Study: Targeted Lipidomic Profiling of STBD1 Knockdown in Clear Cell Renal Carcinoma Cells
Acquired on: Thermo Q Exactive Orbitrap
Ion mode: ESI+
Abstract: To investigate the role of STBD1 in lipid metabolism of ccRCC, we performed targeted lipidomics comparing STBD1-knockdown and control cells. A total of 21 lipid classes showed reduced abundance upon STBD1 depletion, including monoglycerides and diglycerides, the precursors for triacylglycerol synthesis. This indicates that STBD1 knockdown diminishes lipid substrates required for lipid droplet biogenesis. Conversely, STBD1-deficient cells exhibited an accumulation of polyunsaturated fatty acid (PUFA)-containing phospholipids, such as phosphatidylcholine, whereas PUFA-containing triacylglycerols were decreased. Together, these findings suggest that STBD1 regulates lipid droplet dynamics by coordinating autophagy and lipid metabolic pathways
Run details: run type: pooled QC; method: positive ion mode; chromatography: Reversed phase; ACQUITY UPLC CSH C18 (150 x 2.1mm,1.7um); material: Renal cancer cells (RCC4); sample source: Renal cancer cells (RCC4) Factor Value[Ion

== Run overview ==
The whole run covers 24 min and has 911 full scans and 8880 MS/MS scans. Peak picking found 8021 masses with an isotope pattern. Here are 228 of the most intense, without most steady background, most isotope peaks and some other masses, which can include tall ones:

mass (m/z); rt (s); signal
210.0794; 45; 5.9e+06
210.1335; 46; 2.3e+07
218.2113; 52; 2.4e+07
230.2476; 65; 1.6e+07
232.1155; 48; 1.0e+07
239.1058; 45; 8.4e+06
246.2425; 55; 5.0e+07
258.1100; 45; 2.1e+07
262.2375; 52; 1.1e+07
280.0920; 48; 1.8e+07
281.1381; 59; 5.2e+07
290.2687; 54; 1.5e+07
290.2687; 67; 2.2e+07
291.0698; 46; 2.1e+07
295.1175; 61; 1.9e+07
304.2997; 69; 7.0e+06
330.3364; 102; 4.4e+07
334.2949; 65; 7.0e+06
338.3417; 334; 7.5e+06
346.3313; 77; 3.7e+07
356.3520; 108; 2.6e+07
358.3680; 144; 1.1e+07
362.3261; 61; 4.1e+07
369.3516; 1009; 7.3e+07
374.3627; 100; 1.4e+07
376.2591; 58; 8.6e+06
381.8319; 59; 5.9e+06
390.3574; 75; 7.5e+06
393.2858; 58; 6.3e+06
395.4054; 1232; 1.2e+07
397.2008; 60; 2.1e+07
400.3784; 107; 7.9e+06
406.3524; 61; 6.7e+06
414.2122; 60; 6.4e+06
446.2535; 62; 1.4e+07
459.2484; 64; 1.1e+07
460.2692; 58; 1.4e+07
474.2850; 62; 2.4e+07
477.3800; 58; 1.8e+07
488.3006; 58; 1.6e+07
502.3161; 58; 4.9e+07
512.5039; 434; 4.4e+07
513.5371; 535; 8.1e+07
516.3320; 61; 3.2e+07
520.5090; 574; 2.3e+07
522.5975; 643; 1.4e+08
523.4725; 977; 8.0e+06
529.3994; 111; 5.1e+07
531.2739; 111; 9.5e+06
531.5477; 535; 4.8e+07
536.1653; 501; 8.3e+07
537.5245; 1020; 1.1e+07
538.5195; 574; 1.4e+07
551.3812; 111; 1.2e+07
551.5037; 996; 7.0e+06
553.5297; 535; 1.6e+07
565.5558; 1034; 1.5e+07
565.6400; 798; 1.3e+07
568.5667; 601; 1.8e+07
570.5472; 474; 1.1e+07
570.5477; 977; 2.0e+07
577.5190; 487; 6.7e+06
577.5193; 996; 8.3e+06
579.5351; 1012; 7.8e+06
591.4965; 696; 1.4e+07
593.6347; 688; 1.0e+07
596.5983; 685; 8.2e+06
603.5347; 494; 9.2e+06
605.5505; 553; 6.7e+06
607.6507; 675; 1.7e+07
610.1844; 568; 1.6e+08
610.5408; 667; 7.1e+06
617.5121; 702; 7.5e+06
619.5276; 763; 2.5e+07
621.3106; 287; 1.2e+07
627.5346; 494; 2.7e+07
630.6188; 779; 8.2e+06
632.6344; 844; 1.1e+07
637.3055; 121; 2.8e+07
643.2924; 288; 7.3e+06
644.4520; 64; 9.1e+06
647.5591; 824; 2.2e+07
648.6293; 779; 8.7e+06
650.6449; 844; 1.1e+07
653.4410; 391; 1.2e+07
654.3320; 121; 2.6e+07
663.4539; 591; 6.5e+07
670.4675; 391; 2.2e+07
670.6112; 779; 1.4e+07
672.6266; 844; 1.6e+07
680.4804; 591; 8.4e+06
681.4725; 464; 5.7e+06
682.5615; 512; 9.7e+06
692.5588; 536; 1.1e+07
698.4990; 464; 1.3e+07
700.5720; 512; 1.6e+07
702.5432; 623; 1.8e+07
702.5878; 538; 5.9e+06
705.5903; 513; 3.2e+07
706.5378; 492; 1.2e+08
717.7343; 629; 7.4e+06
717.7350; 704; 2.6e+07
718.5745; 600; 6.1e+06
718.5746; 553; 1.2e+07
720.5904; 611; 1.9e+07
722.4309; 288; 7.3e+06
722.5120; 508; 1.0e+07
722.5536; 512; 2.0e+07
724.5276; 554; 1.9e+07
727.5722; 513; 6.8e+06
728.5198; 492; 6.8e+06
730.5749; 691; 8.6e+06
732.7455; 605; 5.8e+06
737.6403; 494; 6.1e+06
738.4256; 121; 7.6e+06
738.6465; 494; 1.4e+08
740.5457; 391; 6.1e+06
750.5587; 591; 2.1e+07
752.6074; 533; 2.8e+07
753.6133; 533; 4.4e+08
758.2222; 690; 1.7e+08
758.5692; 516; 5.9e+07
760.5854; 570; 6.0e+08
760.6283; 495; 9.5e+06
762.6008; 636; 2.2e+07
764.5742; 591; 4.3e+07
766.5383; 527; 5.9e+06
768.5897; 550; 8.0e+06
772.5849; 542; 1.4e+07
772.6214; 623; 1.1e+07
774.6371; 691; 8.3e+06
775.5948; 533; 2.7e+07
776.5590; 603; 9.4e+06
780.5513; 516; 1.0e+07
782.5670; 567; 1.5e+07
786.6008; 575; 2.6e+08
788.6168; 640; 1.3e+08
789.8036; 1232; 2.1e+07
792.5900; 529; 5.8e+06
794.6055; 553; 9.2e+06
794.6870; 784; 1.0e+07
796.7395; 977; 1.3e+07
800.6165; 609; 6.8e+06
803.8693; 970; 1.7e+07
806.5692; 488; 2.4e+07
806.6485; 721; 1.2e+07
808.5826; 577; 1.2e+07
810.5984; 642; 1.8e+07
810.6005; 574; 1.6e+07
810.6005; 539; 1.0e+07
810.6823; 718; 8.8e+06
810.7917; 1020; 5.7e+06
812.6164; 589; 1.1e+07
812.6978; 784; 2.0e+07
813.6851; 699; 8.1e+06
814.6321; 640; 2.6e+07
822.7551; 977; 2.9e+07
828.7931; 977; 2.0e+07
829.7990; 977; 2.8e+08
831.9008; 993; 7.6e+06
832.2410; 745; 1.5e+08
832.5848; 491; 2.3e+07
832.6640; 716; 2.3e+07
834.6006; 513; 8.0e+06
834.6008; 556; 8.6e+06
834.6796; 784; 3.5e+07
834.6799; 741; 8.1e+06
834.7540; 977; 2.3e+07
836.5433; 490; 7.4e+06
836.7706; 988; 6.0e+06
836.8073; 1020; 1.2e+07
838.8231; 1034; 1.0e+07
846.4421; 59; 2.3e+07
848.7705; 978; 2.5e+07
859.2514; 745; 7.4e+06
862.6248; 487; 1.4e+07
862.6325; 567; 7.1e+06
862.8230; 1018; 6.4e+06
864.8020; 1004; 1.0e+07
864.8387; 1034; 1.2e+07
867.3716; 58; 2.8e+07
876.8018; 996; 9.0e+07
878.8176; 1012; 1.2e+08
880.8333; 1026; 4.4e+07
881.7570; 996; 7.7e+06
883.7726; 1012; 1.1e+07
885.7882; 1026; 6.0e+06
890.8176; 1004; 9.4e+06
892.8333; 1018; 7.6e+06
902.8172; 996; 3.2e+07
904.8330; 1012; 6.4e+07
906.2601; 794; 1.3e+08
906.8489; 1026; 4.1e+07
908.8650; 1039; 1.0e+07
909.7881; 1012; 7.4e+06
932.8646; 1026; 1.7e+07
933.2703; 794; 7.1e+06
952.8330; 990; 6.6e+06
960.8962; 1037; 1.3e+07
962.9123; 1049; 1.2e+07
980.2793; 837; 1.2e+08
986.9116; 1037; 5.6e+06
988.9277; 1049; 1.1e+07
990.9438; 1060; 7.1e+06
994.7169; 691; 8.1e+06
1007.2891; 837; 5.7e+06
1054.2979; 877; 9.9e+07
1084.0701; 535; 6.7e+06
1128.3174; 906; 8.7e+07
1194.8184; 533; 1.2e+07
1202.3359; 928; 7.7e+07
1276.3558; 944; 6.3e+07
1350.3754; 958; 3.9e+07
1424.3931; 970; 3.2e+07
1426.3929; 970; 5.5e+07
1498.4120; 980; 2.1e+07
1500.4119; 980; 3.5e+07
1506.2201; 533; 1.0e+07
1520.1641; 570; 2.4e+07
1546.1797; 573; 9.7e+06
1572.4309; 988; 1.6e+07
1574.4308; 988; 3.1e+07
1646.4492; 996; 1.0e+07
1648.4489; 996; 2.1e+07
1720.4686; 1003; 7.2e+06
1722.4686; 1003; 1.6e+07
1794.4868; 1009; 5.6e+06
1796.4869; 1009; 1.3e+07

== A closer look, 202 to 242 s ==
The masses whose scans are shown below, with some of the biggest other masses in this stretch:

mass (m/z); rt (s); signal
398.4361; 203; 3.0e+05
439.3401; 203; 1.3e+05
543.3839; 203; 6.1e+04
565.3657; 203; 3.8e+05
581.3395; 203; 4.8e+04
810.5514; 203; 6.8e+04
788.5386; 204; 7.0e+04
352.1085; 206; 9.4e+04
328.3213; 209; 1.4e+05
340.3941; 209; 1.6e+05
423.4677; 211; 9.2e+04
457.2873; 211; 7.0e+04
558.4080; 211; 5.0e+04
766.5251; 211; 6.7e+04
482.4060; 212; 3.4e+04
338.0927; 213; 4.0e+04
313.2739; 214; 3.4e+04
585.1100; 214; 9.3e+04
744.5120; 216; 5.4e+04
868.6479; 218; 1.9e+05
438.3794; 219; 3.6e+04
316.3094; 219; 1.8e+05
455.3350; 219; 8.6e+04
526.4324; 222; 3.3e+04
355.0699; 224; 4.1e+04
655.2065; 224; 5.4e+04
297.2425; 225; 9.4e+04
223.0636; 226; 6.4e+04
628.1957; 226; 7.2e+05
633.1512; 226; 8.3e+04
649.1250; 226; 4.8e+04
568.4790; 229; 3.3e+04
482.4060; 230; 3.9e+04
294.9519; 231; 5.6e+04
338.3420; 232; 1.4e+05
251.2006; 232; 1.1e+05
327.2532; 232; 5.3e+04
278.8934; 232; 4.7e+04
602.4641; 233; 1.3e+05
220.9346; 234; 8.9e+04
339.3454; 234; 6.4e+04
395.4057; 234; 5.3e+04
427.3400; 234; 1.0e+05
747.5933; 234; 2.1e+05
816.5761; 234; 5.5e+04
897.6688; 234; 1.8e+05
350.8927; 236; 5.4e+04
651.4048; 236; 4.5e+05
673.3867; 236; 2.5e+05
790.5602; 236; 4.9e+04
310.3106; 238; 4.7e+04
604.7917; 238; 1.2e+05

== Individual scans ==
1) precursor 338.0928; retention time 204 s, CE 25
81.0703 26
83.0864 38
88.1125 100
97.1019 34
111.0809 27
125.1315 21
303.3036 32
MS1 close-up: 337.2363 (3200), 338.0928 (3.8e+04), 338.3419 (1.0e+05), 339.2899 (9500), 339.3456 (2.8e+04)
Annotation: By mass alone: 111.0809 C7H11O+, 97.1019 C7H13+, 88.1125 C5H14N+, 83.0864 C6H11+, 81.0703 C6H9+. No formula scored well. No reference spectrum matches. The spectrum may be mixed.

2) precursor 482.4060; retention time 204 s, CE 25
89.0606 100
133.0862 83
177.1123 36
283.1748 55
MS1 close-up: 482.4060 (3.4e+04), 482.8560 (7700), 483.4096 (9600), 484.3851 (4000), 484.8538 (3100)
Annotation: Ion C25H56NO7+, likely [M+NH4]+ of C25H52O7; structure open. Estimated probability 0.93. Likely class: Organooxygen compounds.
Chance of each structure for C25H52O7 [M+NH4]+: CCCCCCCCCCCCCOCCOCCOCCOCCOCCOCCO 28% | CCCCCCCCCCCC(C)OCCOCCOCCOCCOCCOCCO (in silico) 6% | none of these 66%

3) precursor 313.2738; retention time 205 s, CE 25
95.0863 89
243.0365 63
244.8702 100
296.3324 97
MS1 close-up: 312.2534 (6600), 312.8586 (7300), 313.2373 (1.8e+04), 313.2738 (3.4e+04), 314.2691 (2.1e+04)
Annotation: Tentative composition C19H37O3+. Some main peaks are unassigned, so the spectrum may be mixed. The spectrum may be mixed.

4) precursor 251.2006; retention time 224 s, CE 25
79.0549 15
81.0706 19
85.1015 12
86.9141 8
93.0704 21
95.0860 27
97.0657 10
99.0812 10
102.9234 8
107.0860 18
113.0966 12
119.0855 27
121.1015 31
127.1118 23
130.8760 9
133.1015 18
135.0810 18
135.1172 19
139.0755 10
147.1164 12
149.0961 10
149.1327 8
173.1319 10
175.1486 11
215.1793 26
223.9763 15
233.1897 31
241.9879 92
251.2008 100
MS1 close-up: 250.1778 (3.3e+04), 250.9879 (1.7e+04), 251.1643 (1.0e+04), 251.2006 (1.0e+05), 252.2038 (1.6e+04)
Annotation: Composition C16H27O2+; not identified further. Estimated probability 0.91.
Peak formulas, by exact mass: 79.0549 C6H7+ (C10H20O2 lost) | 81.0706 C6H9+ (C10H18O2 lost) | 85.1015 C6H13+ (C10H14O2 lost) | 93.0704 C7H9+ (C9H18O2 lost) | 95.0860 C7H11+ (C9H16O2 lost) | 97.0657 C6H9O+ (C10H18O lost) | 99.0812 C6H11O+ (C10H16O lost) | 107.0860 C8H11+ (C8H16O2 lost) | 113.0966 C7H13O+ (C9H14O lost) | 119.0855 C9H11+ (C7H16O2 lost) | 121.1015 C9H13+ (C7H14O2 lost) | 127.1118 C8H15O+ (C8H12O lost) | 133.1015 C10H13+ (C6H14O2 lost) | 135.0810 C9H11O+ (C7H16O lost) | 135.1172 C10H15+ (C6H12O2 lost) | 139.0755 C8H11O2+ (C8H16 lost) | 149.0961 C10H13O+ (C6H14O lost) | 149.1327 C11H17+ (C5H10O2 lost) | 175.1486 C13H19+ (C3H8O2 lost) | 251.2008 precursor

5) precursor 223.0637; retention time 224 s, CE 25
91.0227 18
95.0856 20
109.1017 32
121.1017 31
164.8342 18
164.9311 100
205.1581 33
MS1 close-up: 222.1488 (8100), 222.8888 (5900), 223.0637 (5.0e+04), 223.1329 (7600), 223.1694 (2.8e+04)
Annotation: By mass alone: 95.0856 C7H11+. No formula scored well. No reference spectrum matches. The spectrum may be mixed.

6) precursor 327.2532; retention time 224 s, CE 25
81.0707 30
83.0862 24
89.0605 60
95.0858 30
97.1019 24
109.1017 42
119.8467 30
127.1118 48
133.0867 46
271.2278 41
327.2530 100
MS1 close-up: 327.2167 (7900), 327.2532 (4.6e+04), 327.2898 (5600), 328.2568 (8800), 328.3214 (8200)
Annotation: Composition C19H35O4+; not identified further. Estimated probability 1.00.
Peak formulas, by exact mass: 81.0707 C6H9+ | 83.0862 C6H11+ | 95.0858 C7H11+ | 97.1019 C7H13+ | 109.1017 C8H13+ | 127.1118 C8H15O+ | 271.2278 C16H31O3+ (C3H4O lost) | 327.2530 precursor

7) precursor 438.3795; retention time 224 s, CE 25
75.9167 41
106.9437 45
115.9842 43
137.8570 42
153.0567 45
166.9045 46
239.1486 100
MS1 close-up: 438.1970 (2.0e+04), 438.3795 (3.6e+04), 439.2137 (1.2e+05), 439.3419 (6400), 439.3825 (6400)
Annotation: Composition C23H52NO6+; not identified further. This scan alone may not settle the call.

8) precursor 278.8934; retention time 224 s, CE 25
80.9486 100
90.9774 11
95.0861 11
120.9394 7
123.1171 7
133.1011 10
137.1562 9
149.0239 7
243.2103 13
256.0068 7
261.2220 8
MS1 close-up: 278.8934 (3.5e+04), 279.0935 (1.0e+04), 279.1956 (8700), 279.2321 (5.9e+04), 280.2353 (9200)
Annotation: No formula scored well. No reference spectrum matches. The spectrum may be mixed.

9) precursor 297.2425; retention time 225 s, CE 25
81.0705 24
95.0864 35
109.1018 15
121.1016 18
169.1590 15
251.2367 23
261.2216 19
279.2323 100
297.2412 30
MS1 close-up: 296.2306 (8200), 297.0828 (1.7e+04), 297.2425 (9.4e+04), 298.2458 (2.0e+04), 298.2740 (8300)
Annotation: Composition C18H33O3+; not identified further. Estimated probability 1.00.
Peak formulas, by exact mass: 81.0705 C6H9+ | 95.0864 C7H11+ | 109.1018 C8H13+ (C10H20O3 lost) | 121.1016 C9H13+ (C9H20O3 lost) | 169.1590 C11H21O+ (C7H12O2 lost) | 279.2323 C18H31O2+ (H2O lost) | 297.2412 precursor

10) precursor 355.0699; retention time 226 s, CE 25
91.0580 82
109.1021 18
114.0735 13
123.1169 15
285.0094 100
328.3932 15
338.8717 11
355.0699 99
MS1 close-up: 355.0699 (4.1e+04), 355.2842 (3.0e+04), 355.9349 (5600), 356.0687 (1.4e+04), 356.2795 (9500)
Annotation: By mass alone: 123.1169 C9H15+, 109.1021 C8H13+. No formula scored well. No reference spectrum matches.

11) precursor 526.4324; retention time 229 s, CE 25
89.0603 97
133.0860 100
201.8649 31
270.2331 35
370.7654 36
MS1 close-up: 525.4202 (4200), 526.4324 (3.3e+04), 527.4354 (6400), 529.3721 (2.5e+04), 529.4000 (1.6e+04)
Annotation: Ion C27H60NO8+, likely [M+NH4]+ of C27H56O8; structure open. Estimated probability 0.92. Likely class: Organooxygen compounds. This scan alone may not settle the call.
Chance of each structure for C27H56O8 [M+NH4]+: CCCCCCCCCCCCCOCCOCCOCCOCCOCCOCCOCCO 17% | CCCCCCCCCCCC(C)OCCOCCOCCOCCOCCOCCOCCO (in silico) 9% | none of these 74%

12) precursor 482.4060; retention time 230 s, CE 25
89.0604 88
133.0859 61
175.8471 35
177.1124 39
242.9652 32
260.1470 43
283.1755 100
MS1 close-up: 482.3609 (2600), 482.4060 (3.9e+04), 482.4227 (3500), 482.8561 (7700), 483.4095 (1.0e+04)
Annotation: Tentatively CCCCCCCCCCCCCOCCOCCOCCOCCOCCOCCO or a related isomer (C25H52O7, [M+NH4]+). Estimated probability 0.51. Likely class: Organooxygen compounds.
Chance of each structure for C25H52O7 [M+NH4]+: CCCCCCCCCCCCCOCCOCCOCCOCCOCCOCCO 30% | none of these 70%
Peak formulas, by exact mass: 283.1755 C12H27O7+ (C13H29N lost)

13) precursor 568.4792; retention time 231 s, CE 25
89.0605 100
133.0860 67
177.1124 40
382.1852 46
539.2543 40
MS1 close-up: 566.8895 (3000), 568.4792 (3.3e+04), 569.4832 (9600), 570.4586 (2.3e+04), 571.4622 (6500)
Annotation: Tentative composition C30H66NO8+. Estimated probability 0.64.
Chance of each structure for C30H62O8 [M+NH4]+: CCCCCCCCCCCCCCCCOCCOCCOCCOCCOCCOCCOCCO 38% | CCCCCCCCOCCOCCOCCOCCOCCOCCOCCOCCCCCCCC 3% | none of these 59%

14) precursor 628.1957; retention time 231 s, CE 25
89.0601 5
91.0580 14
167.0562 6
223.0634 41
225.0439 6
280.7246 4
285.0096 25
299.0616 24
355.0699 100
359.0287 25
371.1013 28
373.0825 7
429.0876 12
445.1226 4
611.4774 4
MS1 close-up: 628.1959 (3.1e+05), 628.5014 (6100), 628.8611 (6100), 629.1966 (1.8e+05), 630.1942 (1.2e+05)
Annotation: Likely siloxane background ion. Estimated probability 0.95.

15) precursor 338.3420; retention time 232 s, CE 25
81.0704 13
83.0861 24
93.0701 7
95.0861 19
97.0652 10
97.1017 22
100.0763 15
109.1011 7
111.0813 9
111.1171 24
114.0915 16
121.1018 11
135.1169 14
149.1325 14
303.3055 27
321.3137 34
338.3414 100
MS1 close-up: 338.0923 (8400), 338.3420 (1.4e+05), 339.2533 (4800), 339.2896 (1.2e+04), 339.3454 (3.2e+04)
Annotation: Likely the lipid FA 22:1 amide (C22H43NO, [M+H]+). Estimated probability 0.78.
Peak formulas, by exact mass: 81.0704 C6H9+ | 83.0861 C6H11+ | 93.0701 C7H9+ | 95.0861 C7H11+ | 97.0652 C6H9O+ | 97.1017 C7H13+ | 100.0763 C5H10NO+ | 109.1011 C8H13+ | 111.0813 C7H11O+ | 111.1171 C8H15+ | 114.0915 C6H12NO+ | 121.1018 C9H13+ | 135.1169 C10H15+ | 149.1325 C11H17+ | 303.3055 C22H39+ (H2O + NH3 lost) | 338.3414 precursor

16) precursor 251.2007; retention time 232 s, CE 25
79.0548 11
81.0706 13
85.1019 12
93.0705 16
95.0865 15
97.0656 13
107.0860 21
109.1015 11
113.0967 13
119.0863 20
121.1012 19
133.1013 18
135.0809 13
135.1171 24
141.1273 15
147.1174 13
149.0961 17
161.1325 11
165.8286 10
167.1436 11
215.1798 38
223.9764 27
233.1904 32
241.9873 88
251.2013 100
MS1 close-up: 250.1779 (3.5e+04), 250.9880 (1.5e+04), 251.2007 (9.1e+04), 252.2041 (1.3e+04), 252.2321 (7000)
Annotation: Composition C16H27O2+; not identified further. Estimated probability 0.91.
Peak formulas, by exact mass: 79.0548 C6H7+ (C10H20O2 lost) | 81.0706 C6H9+ (C10H18O2 lost) | 85.1019 C6H13+ (C10H14O2 lost) | 93.0705 C7H9+ (C9H18O2 lost) | 95.0865 C7H11+ (C9H16O2 lost) | 97.0656 C6H9O+ (C10H18O lost) | 107.0860 C8H11+ (C8H16O2 lost) | 109.1015 C8H13+ (C8H14O2 lost) | 113.0967 C7H13O+ (C9H14O lost) | 119.0863 C9H11+ (C7H16O2 lost) | 121.1012 C9H13+ (C7H14O2 lost) | 133.1013 C10H13+ (C6H14O2 lost) | 135.0809 C9H11O+ (C7H16O lost) | 135.1171 C10H15+ (C6H12O2 lost) | 141.1273 C9H17O+ (C7H10O lost) | 147.1174 C11H15+ (C5H12O2 lost) | 149.0961 C10H13O+ (C6H14O lost) | 161.1325 C12H17+ (C4H10O2 lost) | 167.1436 C11H19O+ (C5H8O lost) | 215.1798 C16H23+ (2 H2O lost) | 233.1904 C16H25O+ (H2O lost) | 251.2013 precursor

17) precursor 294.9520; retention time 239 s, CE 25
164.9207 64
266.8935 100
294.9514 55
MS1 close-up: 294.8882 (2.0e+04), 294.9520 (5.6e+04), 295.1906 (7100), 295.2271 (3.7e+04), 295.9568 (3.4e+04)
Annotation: Likely inorganic or metal-containing ion. This scan alone may not settle the call. Estimated probability 0.78. The spectrum may be mixed.

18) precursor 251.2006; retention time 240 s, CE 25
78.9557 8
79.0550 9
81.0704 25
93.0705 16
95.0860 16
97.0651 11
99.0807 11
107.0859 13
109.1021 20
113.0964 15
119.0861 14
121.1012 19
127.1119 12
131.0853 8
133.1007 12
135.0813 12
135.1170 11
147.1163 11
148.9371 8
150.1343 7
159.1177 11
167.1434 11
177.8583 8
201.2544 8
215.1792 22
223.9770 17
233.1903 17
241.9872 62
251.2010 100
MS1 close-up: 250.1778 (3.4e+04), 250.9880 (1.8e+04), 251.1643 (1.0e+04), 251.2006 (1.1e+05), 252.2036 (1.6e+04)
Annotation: Composition C16H27O2+; not identified further. Estimated probability 0.91.
Peak formulas, by exact mass: 79.0550 C6H7+ (C10H20O2 lost) | 81.0704 C6H9+ (C10H18O2 lost) | 93.0705 C7H9+ (C9H18O2 lost) | 95.0860 C7H11+ (C9H16O2 lost) | 97.0651 C6H9O+ (C10H18O lost) | 99.0807 C6H11O+ (C10H16O lost) | 107.0859 C8H11+ (C8H16O2 lost) | 109.1021 C8H13+ (C8H14O2 lost) | 113.0964 C7H13O+ (C9H14O lost) | 119.0861 C9H11+ (C7H16O2 lost) | 121.1012 C9H13+ (C7H14O2 lost) | 127.1119 C8H15O+ (C8H12O lost) | 131.0853 C10H11+ | 135.0813 C9H11O+ (C7H16O lost) | 135.1170 C10H15+ (C6H12O2 lost) | 167.1434 C11H19O+ (C5H8O lost) | 233.1903 C16H25O+ (H2O lost) | 251.2010 precursor

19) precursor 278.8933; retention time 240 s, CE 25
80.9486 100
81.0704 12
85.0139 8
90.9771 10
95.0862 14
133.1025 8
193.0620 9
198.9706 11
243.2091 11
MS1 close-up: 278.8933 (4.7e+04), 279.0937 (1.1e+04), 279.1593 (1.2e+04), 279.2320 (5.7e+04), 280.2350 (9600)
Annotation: Likely inorganic or metal-containing ion. This scan alone may not settle the call. Estimated probability 0.78. The spectrum may be mixed.

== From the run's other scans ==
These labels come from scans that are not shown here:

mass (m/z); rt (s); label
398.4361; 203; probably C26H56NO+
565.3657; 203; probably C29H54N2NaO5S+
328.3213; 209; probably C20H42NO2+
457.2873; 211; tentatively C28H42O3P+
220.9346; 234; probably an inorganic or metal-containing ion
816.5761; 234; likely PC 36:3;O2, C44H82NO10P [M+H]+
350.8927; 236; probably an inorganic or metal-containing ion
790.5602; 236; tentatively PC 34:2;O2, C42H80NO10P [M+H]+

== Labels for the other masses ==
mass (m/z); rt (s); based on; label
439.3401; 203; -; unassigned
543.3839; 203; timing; probably [M+H]+ of the molecule that gives 565.3657 (C29H54N2O5S)
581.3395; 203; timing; probably [M+K]+ of the molecule that gives 565.3657 (C29H54N2O5S)
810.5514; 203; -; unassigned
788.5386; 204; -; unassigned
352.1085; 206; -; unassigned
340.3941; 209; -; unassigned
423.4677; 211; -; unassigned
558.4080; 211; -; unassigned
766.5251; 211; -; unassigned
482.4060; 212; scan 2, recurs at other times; probably C25H52O7 [M+NH4]+ (perhaps background, or a peak's tail)
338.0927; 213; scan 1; unassigned
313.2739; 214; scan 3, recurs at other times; tentatively C19H37O3+ (the spectrum may be mixed) (perhaps background, or a peak's tail)
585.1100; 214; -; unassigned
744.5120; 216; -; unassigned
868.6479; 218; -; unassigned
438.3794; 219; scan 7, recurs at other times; probably C23H52NO6+ (perhaps background, or a peak's tail)
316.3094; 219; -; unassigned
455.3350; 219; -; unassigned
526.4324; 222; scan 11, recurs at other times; probably C27H56O8 [M+NH4]+ (perhaps background, or a peak's tail)
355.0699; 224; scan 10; unassigned
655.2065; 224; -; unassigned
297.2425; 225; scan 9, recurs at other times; C18H33O3+ (perhaps background, or a peak's tail)
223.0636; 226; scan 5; unassigned
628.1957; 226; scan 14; probably a siloxane background ion
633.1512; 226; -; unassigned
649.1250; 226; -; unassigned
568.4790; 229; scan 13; tentatively C30H66NO8+
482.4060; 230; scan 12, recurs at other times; tentatively CCCCCCCCCCCCCOCCOCCOCCOCCOCCOCCO or an isomer, C25H52O7 [M+NH4]+, usually a lab contaminant (perhaps background, or a peak's tail)
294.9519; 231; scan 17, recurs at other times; probably an inorganic or metal-containing ion (perhaps background, or a peak's tail)
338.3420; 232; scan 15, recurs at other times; likely FA 22:1 amide, C22H43NO [M+H]+, usually a lab contaminant (perhaps background, or a peak's tail)
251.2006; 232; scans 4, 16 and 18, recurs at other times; C16H27O2+ (perhaps background, or a peak's tail)
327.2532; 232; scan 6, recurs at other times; C19H35O4+ (perhaps background, or a peak's tail)
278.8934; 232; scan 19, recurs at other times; probably an inorganic or metal-containing ion (perhaps background, or a peak's tail)
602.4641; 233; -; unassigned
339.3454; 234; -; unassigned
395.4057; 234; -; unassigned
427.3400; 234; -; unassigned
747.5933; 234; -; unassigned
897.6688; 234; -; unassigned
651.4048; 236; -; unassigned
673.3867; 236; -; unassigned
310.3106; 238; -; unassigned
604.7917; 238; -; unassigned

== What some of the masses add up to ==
- At 203 s, 3 masses probably come from one molecule, C29H54N2O5S: 565.3657 [M+Na]+, 543.3839 [M+H]+ and 581.3395 [M+K]+.